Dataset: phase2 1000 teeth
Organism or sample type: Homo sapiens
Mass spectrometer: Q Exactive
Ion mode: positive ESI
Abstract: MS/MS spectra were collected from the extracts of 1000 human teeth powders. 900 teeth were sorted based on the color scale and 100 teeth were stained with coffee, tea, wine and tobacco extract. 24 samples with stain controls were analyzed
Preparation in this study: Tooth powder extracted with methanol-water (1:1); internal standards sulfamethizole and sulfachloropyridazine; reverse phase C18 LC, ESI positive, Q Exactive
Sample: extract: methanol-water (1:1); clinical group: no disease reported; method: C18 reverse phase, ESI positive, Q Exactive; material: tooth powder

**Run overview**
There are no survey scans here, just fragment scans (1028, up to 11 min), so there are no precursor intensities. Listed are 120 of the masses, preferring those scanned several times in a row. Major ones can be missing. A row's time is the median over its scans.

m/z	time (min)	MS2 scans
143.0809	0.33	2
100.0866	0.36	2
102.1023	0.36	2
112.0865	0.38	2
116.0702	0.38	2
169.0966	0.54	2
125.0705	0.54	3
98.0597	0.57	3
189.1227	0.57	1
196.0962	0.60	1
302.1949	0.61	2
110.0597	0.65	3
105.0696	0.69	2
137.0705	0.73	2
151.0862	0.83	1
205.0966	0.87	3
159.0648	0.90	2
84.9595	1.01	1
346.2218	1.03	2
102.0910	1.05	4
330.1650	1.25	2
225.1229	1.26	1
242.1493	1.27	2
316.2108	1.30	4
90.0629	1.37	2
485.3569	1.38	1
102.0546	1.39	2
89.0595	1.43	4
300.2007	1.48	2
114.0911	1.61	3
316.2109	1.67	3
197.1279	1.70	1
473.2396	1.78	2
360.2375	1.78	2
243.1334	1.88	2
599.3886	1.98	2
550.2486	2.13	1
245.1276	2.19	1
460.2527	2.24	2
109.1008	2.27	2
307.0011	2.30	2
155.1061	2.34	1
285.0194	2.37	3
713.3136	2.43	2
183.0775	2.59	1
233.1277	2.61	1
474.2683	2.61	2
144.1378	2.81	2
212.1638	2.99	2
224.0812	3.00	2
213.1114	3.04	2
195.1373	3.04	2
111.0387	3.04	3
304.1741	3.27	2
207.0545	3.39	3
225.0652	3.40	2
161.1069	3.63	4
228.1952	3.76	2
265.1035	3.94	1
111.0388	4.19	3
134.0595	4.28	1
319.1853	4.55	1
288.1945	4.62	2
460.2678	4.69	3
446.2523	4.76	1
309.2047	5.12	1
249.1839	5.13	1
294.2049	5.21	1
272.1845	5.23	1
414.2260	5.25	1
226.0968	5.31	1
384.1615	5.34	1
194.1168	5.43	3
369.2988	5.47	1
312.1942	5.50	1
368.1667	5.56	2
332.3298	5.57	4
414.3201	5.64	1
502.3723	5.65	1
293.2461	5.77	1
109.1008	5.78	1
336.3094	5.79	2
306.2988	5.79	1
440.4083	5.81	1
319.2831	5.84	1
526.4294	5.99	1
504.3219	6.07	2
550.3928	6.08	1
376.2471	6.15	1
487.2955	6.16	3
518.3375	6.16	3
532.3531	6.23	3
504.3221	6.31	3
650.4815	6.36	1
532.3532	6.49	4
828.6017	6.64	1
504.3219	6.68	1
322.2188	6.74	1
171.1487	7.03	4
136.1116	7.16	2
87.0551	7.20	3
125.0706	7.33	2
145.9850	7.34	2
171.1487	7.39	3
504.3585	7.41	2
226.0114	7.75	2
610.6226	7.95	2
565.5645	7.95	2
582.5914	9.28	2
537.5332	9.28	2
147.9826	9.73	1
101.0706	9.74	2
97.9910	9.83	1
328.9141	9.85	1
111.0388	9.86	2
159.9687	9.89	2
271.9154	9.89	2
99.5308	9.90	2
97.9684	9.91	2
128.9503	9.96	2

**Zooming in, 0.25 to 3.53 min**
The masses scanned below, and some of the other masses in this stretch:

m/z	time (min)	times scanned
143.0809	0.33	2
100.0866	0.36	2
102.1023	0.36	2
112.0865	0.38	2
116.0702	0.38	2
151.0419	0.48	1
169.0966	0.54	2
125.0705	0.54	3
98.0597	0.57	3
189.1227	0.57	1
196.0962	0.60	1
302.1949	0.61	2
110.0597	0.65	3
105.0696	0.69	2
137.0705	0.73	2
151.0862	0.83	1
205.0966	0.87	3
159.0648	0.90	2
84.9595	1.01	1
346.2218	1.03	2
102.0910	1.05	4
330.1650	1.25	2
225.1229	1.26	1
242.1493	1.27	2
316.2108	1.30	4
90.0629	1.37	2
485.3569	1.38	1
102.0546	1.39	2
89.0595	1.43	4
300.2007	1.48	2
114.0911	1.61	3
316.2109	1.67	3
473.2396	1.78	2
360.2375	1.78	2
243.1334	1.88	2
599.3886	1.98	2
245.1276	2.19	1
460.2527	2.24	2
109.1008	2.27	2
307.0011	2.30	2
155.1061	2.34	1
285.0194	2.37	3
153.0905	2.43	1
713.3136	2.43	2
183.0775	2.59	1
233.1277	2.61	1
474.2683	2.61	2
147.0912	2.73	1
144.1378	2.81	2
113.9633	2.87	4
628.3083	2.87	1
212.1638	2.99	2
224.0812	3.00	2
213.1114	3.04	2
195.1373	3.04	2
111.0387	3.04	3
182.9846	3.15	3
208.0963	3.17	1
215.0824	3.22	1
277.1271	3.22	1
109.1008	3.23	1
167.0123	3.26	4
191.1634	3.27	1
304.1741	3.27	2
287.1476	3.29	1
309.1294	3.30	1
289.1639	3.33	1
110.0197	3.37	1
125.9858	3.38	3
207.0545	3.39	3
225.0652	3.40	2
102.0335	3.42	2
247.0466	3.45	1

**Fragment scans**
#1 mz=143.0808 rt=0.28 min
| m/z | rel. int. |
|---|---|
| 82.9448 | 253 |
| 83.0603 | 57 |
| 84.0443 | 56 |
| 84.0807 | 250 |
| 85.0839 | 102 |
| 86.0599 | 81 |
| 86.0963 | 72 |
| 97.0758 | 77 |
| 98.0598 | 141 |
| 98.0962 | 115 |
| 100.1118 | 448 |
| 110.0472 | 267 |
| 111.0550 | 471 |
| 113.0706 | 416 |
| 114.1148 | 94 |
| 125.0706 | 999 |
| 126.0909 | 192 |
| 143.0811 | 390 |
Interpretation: Ion C6H11N2O2+, likely [M+H]+ of C6H10N2O2; structure open.
Peak assignments:
- 83.0603: C4H7N2+
- 84.0443: C4H6NO+
- 84.0807: C5H10N+
- 86.0599: C4H8NO+
- 97.0758: C5H9N2+
- 98.0598: C5H8NO+
- 110.0472: C5H6N2O+•
- 111.0550: C5H7N2O+
- 113.0706: C5H9N2O+
- 125.0706: C6H9N2O+
- 143.0811: C6H11N2O2+ precursor

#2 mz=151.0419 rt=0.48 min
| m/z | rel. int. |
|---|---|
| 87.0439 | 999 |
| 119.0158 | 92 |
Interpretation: Ion C5H11O3S+, likely [M+H]+ of C5H10O3S; structure open.
Peak assignments:
- 87.0439: C4H7O2+
- 119.0158: C4H7O2S+

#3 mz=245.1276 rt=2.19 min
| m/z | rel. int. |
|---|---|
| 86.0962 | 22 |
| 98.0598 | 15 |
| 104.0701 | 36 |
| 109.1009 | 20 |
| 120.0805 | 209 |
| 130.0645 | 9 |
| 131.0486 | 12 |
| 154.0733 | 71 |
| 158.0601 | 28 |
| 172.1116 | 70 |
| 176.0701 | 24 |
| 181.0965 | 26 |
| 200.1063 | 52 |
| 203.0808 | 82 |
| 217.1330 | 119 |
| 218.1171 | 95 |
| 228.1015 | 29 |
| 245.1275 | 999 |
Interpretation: The ion is C14H17N2O2+.
Peak assignments:
- 86.0962: C5H12N+
- 98.0598: C5H8NO+
- 104.0701: C4H10NO2+
- 109.1009: C8H13+
- 120.0805: C8H10N+
- 130.0645: C9H8N+
- 131.0486: C9H7O+
- 154.0733: C7H10N2O2+•
- 158.0601: C10H8NO+
- 172.1116: C12H14N+
- 176.0701: C10H10NO2+
- 181.0965: C9H13N2O2+
- 200.1063: C13H14NO+
- 203.0808: C11H11N2O2+
- 217.1330: C13H17N2O+
- 218.1171: C13H16NO2+
- 228.1015: C14H14NO2+
- 245.1275: C14H17N2O2+ precursor

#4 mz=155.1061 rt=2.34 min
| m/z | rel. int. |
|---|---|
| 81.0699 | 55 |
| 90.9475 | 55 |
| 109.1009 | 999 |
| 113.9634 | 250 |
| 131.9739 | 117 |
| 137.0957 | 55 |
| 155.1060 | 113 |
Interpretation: Ion C9H15O2+, likely [M+H]+ of C9H14O2; structure open.
Peak assignments:
- 81.0699: C6H9+
- 109.1009: C8H13+
- 137.0957: C9H13O+
- 155.1060: C9H15O2+ precursor

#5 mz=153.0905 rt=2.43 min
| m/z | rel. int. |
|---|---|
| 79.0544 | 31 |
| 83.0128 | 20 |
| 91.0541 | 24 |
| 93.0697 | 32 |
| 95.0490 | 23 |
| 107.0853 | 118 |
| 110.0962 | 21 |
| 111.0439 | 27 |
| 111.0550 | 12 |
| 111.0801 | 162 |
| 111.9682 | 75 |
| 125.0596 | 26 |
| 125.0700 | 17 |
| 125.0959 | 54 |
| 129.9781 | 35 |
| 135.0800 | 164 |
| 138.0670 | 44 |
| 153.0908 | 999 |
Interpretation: The ion is C9H13O2+.
Peak assignments:
- 79.0544: C6H7+
- 83.0128: C4H3O2+
- 91.0541: C7H7+
- 93.0697: C7H9+
- 95.0490: C6H7O+
- 107.0853: C8H11+
- 111.0439: C6H7O2+
- 111.0801: C7H11O+
- 125.0596: C7H9O2+
- 125.0959: C8H13O+
- 135.0800: C9H11O+
- 138.0670: C8H10O2+•
- 153.0908: C9H13O2+ precursor

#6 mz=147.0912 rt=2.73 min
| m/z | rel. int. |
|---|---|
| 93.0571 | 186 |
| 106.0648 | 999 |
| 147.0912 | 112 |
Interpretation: The ion is C9H11N2+.
Peak assignments:
- 93.0571: C6H7N+•
- 106.0648: C7H8N+
- 147.0912: C9H11N2+ precursor

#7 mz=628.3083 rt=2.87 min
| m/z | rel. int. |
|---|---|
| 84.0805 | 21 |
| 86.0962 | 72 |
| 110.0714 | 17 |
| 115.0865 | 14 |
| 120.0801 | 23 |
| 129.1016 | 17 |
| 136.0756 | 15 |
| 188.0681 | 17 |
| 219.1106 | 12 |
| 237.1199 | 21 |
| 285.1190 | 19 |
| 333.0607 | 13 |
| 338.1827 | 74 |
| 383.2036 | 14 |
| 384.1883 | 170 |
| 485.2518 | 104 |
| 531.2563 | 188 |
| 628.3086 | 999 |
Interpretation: Ion C33H43N5NaO6+, likely [M+Na]+ of C33H43N5O6; structure open.
Chance of each structure for C33H43N5O6 [M+Na]+:
- CC(C)C(N)C(=O)N1CCCC1C(=O)NC(Cc1ccccc1)C(=O)NC(Cc1ccccc1)C(=O)N1CCCC1C(=O)O (in silico), p=0.15
- CC=C(NC(=O)C(N)C(C)CC)C(=O)NC(Cc1ccccc1)C(=O)NC(Cc1ccccc1)C(=O)N1CCCC1C(=O)O (in silico), p=0.03
- none of these, p=0.82
Peak assignments:
- 84.0805: C5H10N+
- 86.0962: C5H12N+
- 110.0714: C5H8N3+
- 115.0865: C5H11N2O+
- 120.0801: C8H10N+
- 129.1016: C6H13N2O+
- 136.0756: C8H10NO+
- 188.0681: C9H11NNaO2+
- 219.1106: C10H16N2NaO2+
- 237.1199: C10H18N2NaO3+
- 333.0607: C17H9N4O4+
- 383.2036: C19H28N4NaO3+
- 531.2563: C28H36N4NaO5+
- 628.3086: C33H43N5NaO6+ precursor

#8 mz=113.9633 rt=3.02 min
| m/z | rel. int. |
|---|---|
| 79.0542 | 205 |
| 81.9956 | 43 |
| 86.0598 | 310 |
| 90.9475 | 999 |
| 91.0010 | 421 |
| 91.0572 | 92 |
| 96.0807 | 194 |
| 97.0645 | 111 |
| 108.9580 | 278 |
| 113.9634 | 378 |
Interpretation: Formula: undetermined. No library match.

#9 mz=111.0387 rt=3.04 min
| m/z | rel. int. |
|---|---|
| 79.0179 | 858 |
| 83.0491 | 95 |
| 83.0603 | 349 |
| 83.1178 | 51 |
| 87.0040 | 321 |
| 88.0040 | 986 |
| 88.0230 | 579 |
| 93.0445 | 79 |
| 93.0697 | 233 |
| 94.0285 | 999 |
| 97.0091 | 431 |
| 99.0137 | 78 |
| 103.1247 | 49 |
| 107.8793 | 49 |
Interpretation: Formula: undetermined. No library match.

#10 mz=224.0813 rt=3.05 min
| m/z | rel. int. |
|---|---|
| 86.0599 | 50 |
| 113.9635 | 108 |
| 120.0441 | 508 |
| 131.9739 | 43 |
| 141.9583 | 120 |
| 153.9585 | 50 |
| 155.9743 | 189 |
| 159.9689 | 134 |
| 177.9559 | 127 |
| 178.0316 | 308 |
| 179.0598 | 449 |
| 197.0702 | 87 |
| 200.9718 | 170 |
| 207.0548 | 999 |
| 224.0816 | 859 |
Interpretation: [M+H]+ of C13H9N3O; best candidate, uncertain: phenazine-1-carboxamide, NC(=O)c1cccc2nc3ccccc3nc12. A better scan would help confirm this.
Chance of each structure for C13H9N3O [M+H]+:
- phenazine-1-carboxamide, NC(=O)c1cccc2nc3ccccc3nc12, p=0.61
- none of these, p=0.39
Peak assignments:
- 120.0441: C7H6NO+
- 179.0598: C12H7N2+
- 197.0702: C12H9N2O+
- 207.0548: C13H7N2O+
- 224.0816: C13H10N3O+ precursor

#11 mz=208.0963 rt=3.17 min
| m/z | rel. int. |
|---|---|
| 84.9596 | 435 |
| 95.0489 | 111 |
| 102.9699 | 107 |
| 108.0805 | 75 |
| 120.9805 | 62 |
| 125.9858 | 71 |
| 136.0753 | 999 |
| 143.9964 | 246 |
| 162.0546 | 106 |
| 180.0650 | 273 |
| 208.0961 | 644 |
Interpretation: Ion C11H14NO3+, likely [M+H]+ of C11H13NO3; structure open.
Chance of each structure for C11H13NO3 [M+H]+:
- ethyl 4-[formyl(methyl)amino]benzoate, CCOC(=O)c1ccc(N(C)C=O)cc1, p=0.29
- ethyl N-(4-formylphenyl)-N-methylcarbamate, CCOC(=O)N(C)c1ccc(C=O)cc1, p=0.04
- none of these, p=0.67
Peak assignments:
- 95.0489: C6H7O+
- 108.0805: C7H10N+
- 136.0753: C8H10NO+
- 162.0546: C9H8NO2+
- 180.0650: C9H10NO3+
- 208.0961: C11H14NO3+ precursor

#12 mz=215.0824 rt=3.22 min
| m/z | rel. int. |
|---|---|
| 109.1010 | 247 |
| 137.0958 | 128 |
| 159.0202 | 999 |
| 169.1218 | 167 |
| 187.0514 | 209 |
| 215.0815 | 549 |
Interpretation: [M+H]+ of C10H15O3P; best candidate, uncertain: diethoxyphosphorylbenzene, CCOP(=O)(OCC)c1ccccc1.
Chance of each structure for C10H15O3P [M+H]+:
- diethoxyphosphorylbenzene, CCOP(=O)(OCC)c1ccccc1, p=0.53
- none of these, p=0.47
Peak assignments:
- 109.1010: C8H13+
- 159.0202: C6H8O3P+
- 187.0514: C8H12O3P+
- 215.0815: C10H16O3P+ precursor

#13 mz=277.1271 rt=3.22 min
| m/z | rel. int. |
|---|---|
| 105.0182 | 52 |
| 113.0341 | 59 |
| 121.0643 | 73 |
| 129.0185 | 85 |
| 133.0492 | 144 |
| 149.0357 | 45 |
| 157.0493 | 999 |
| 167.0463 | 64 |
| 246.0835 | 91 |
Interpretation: Putatively Triethyl citrate (C12H20O7, [M+H]+): C(O)(CC(=O)OCC)(CC(=O)OCC)C(=O)OCC.
Peak assignments:
- 105.0182: C3H5O4+
- 129.0185: C5H5O4+
- 133.0492: C5H9O4+
- 157.0493: C7H9O4+

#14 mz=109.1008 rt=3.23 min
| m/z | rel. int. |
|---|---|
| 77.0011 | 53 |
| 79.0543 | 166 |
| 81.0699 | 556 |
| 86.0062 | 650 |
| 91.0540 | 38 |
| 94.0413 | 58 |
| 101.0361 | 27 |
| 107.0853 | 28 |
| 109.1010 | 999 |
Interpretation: The ion is C8H13+. May be an in-source fragment.
Peak assignments:
- 79.0543: C6H7+
- 81.0699: C6H9+
- 109.1010: C8H13+ precursor

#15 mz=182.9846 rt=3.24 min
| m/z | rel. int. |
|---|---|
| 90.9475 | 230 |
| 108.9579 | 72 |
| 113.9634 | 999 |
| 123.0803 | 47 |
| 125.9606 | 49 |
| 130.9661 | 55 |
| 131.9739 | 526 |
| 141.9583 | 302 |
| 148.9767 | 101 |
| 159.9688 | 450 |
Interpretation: Likely inorganic or metal-containing ion.

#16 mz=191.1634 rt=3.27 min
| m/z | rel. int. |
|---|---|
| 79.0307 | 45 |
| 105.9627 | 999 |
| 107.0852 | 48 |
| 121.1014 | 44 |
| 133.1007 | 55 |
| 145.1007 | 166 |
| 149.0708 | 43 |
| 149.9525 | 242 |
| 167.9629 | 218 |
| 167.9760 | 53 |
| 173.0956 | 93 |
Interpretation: Formula: undetermined. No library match.

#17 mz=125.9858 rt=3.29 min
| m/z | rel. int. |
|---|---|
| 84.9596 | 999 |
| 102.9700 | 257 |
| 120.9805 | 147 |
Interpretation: Reads as calcium adduct ion (CaC3H4NO2+).

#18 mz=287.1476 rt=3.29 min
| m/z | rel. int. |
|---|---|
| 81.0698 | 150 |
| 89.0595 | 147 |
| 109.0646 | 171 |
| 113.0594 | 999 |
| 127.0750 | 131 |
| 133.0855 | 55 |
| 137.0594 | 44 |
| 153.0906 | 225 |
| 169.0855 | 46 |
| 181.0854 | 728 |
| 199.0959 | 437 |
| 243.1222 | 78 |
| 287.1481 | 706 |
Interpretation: Tentative composition C14H23O6+. This spectrum alone may not be enough to confirm it.
Chance of each structure for C14H22O6 [M+H]+:
- C=C(C)C(=O)OCCOCCOCCOC(=O)C(=C)C, p=0.37
- none of these, p=0.63
Peak assignments:
- 81.0698: C6H9+
- 89.0595: C4H9O2+
- 109.0646: C7H9O+
- 113.0594: C6H9O2+
- 127.0750: C7H11O2+
- 133.0855: C6H13O3+
- 137.0594: C8H9O2+
- 153.0906: C9H13O2+
- 169.0855: C9H13O3+
- 181.0854: C10H13O3+
- 199.0959: C10H15O4+
- 243.1222: C12H19O5+
- 287.1481: C14H23O6+ precursor

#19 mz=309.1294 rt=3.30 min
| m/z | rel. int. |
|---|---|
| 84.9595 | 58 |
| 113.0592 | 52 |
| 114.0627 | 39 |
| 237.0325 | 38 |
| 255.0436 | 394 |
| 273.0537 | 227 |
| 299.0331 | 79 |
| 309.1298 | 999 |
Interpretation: The ion is C14H22NaO6+. This ion alone may not settle the call.

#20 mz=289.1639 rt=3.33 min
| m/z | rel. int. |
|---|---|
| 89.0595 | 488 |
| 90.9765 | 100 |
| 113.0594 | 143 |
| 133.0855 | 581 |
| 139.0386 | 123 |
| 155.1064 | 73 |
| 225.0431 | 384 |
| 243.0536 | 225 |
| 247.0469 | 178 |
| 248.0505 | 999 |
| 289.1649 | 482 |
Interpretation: The ion is C14H25O6+. A better scan would help confirm this.

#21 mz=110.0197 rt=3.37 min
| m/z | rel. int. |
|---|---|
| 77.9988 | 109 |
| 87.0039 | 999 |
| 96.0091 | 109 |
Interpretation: Likely inorganic or metal-containing ion.

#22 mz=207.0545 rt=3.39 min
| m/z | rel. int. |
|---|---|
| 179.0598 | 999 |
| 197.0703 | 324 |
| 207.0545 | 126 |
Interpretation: [M+H-H2O]+ of C13H8N2O2, probably phenazine-1-carboxylic acid, O=C(O)c1cccc2nc3ccccc3nc12.
Chance of each structure for C13H8N2O2 [M+H-H2O]+:
- phenazine-1-carboxylic acid, O=C(O)c1cccc2nc3ccccc3nc12, p=0.88
- none of these, p=0.12
Peak assignments:
- 179.0598: C12H7N2+
- 207.0545: C13H7N2O+ precursor

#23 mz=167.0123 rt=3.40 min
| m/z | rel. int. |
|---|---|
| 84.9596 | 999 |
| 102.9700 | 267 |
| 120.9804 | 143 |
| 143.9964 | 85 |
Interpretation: Likely inorganic or metal-containing ion.

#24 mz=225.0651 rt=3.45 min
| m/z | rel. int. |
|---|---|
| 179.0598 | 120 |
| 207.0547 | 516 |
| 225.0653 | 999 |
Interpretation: Elutes with scan 22, and the two masses fit one molecule, C13H8N2O2, as [M+H-H2O]+ there and [M+H]+ here. [M+H]+ of C13H8N2O2, probably phenazine-1-carboxylic acid, O=C(O)c1cccc2nc3ccccc3nc12.
Chance of each structure for C13H8N2O2 [M+H]+:
- phenazine-1-carboxylic acid, O=C(O)c1cccc2nc3ccccc3nc12, p=0.90
- none of these, p=0.10
Peak assignments:
- 179.0598: C12H7N2+
- 207.0547: C13H7N2O+
- 225.0653: C13H9N2O2+ precursor

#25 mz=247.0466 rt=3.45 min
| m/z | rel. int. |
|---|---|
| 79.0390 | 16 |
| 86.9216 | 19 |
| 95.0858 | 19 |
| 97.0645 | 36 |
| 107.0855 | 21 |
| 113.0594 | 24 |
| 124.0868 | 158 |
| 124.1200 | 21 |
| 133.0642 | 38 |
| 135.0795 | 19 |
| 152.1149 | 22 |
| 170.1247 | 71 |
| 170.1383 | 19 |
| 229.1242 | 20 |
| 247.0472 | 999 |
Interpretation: Tentative composition C13H8N2NaO2+. This ion alone may not settle the call.

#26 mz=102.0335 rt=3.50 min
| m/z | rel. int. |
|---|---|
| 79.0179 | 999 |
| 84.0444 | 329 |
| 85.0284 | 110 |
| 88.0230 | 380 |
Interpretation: Tentative composition C7H4N+. This ion alone may not settle the call. Much of the strong signal is not assigned to this ion.

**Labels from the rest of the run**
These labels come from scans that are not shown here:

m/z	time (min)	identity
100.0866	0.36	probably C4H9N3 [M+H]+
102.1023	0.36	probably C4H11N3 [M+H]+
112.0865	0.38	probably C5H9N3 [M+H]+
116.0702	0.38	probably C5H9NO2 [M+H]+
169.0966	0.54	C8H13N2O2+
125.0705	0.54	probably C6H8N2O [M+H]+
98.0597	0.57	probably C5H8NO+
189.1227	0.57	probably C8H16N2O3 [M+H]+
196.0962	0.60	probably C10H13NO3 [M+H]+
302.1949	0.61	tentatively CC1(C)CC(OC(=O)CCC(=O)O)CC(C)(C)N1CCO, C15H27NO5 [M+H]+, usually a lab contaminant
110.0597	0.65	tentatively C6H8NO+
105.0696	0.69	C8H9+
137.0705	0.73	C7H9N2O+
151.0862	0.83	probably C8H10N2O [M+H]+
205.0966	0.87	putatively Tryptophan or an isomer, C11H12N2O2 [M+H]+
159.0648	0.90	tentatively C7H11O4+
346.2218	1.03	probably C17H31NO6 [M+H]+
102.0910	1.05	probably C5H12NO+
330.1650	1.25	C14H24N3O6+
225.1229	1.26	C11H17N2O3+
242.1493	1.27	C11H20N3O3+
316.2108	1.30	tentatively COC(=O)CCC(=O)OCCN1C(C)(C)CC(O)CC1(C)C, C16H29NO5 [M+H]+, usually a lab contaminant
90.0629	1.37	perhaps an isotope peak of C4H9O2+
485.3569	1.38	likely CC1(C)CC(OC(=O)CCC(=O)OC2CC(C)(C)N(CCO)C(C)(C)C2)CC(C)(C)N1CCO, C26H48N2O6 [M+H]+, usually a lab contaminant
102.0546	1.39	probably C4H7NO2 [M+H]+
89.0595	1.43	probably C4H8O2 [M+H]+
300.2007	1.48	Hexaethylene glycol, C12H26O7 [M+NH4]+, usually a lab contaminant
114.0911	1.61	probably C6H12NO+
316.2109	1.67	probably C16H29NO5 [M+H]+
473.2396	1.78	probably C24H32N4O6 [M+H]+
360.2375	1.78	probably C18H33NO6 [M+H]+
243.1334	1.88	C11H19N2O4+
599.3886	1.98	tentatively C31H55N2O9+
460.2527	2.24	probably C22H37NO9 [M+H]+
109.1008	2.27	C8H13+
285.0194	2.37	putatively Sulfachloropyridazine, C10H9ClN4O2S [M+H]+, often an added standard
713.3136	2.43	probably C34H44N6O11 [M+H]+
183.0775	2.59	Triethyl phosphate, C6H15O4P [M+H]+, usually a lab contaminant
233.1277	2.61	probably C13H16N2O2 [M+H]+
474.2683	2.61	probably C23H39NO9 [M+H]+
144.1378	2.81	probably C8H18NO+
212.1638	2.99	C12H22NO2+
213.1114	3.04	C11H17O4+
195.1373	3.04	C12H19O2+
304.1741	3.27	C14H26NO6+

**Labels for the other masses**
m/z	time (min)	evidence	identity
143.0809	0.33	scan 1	probably C6H10N2O2 [M+H]+
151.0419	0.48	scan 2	probably C5H10O3S [M+H]+
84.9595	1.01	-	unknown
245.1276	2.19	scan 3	C14H17N2O2+
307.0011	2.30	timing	probably [M+Na]+ of the molecule that gives 285.0194 (putatively Sulfachloropyridazine), often an added standard
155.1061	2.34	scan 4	probably C9H14O2 [M+H]+
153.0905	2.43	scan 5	C9H13O2+
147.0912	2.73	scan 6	C9H11N2+
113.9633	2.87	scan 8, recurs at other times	unknown (perhaps background, or a peak's tail)
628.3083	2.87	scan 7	probably C33H43N5O6 [M+Na]+
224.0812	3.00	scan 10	tentatively phenazine-1-carboxamide, C13H9N3O [M+H]+
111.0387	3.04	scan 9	unknown
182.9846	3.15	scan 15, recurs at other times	probably an inorganic or metal-containing ion (perhaps background, or a peak's tail)
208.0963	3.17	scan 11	probably C11H13NO3 [M+H]+
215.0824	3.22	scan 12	tentatively diethoxyphosphorylbenzene, C10H15O3P [M+H]+
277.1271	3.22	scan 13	putatively Triethyl citrate, C12H20O7 [M+H]+, usually a lab contaminant
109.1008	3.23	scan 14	C8H13+
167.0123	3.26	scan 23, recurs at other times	probably an inorganic or metal-containing ion (perhaps background, or a peak's tail)
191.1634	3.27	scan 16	unknown
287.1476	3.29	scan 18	tentatively C14H23O6+
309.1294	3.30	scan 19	probably C14H22NaO6+
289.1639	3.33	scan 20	probably C14H25O6+
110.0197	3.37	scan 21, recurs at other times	probably an inorganic or metal-containing ion (perhaps background, or a peak's tail)
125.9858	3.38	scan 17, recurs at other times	probably a calcium adduct ion (perhaps background, or a peak's tail)
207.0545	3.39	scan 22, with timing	probably [M+H-H2O]+ of the molecule that gives 225.0652 (likely phenazine-1-carboxylic acid)
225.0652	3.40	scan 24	likely phenazine-1-carboxylic acid, C13H8N2O2 [M+H]+
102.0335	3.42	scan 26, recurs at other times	tentatively C7H4N+ (the spectrum may be mixed) (perhaps background, or a peak's tail)
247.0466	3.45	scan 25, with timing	probably [M+Na]+ of the molecule that gives 225.0652 (likely phenazine-1-carboxylic acid)

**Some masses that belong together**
- At 2.37 min, 2 masses probably come from one molecule, putatively Sulfachloropyridazine (C10H9ClN4O2S), often an added standard: 285.0194 [M+H]+ and 307.0011 [M+Na]+.
- At 3.40 min, 3 masses probably come from one molecule, likely phenazine-1-carboxylic acid (C13H8N2O2): 225.0652 [M+H]+, 247.0466 [M+Na]+ and 207.0545 [M+H-H2O]+.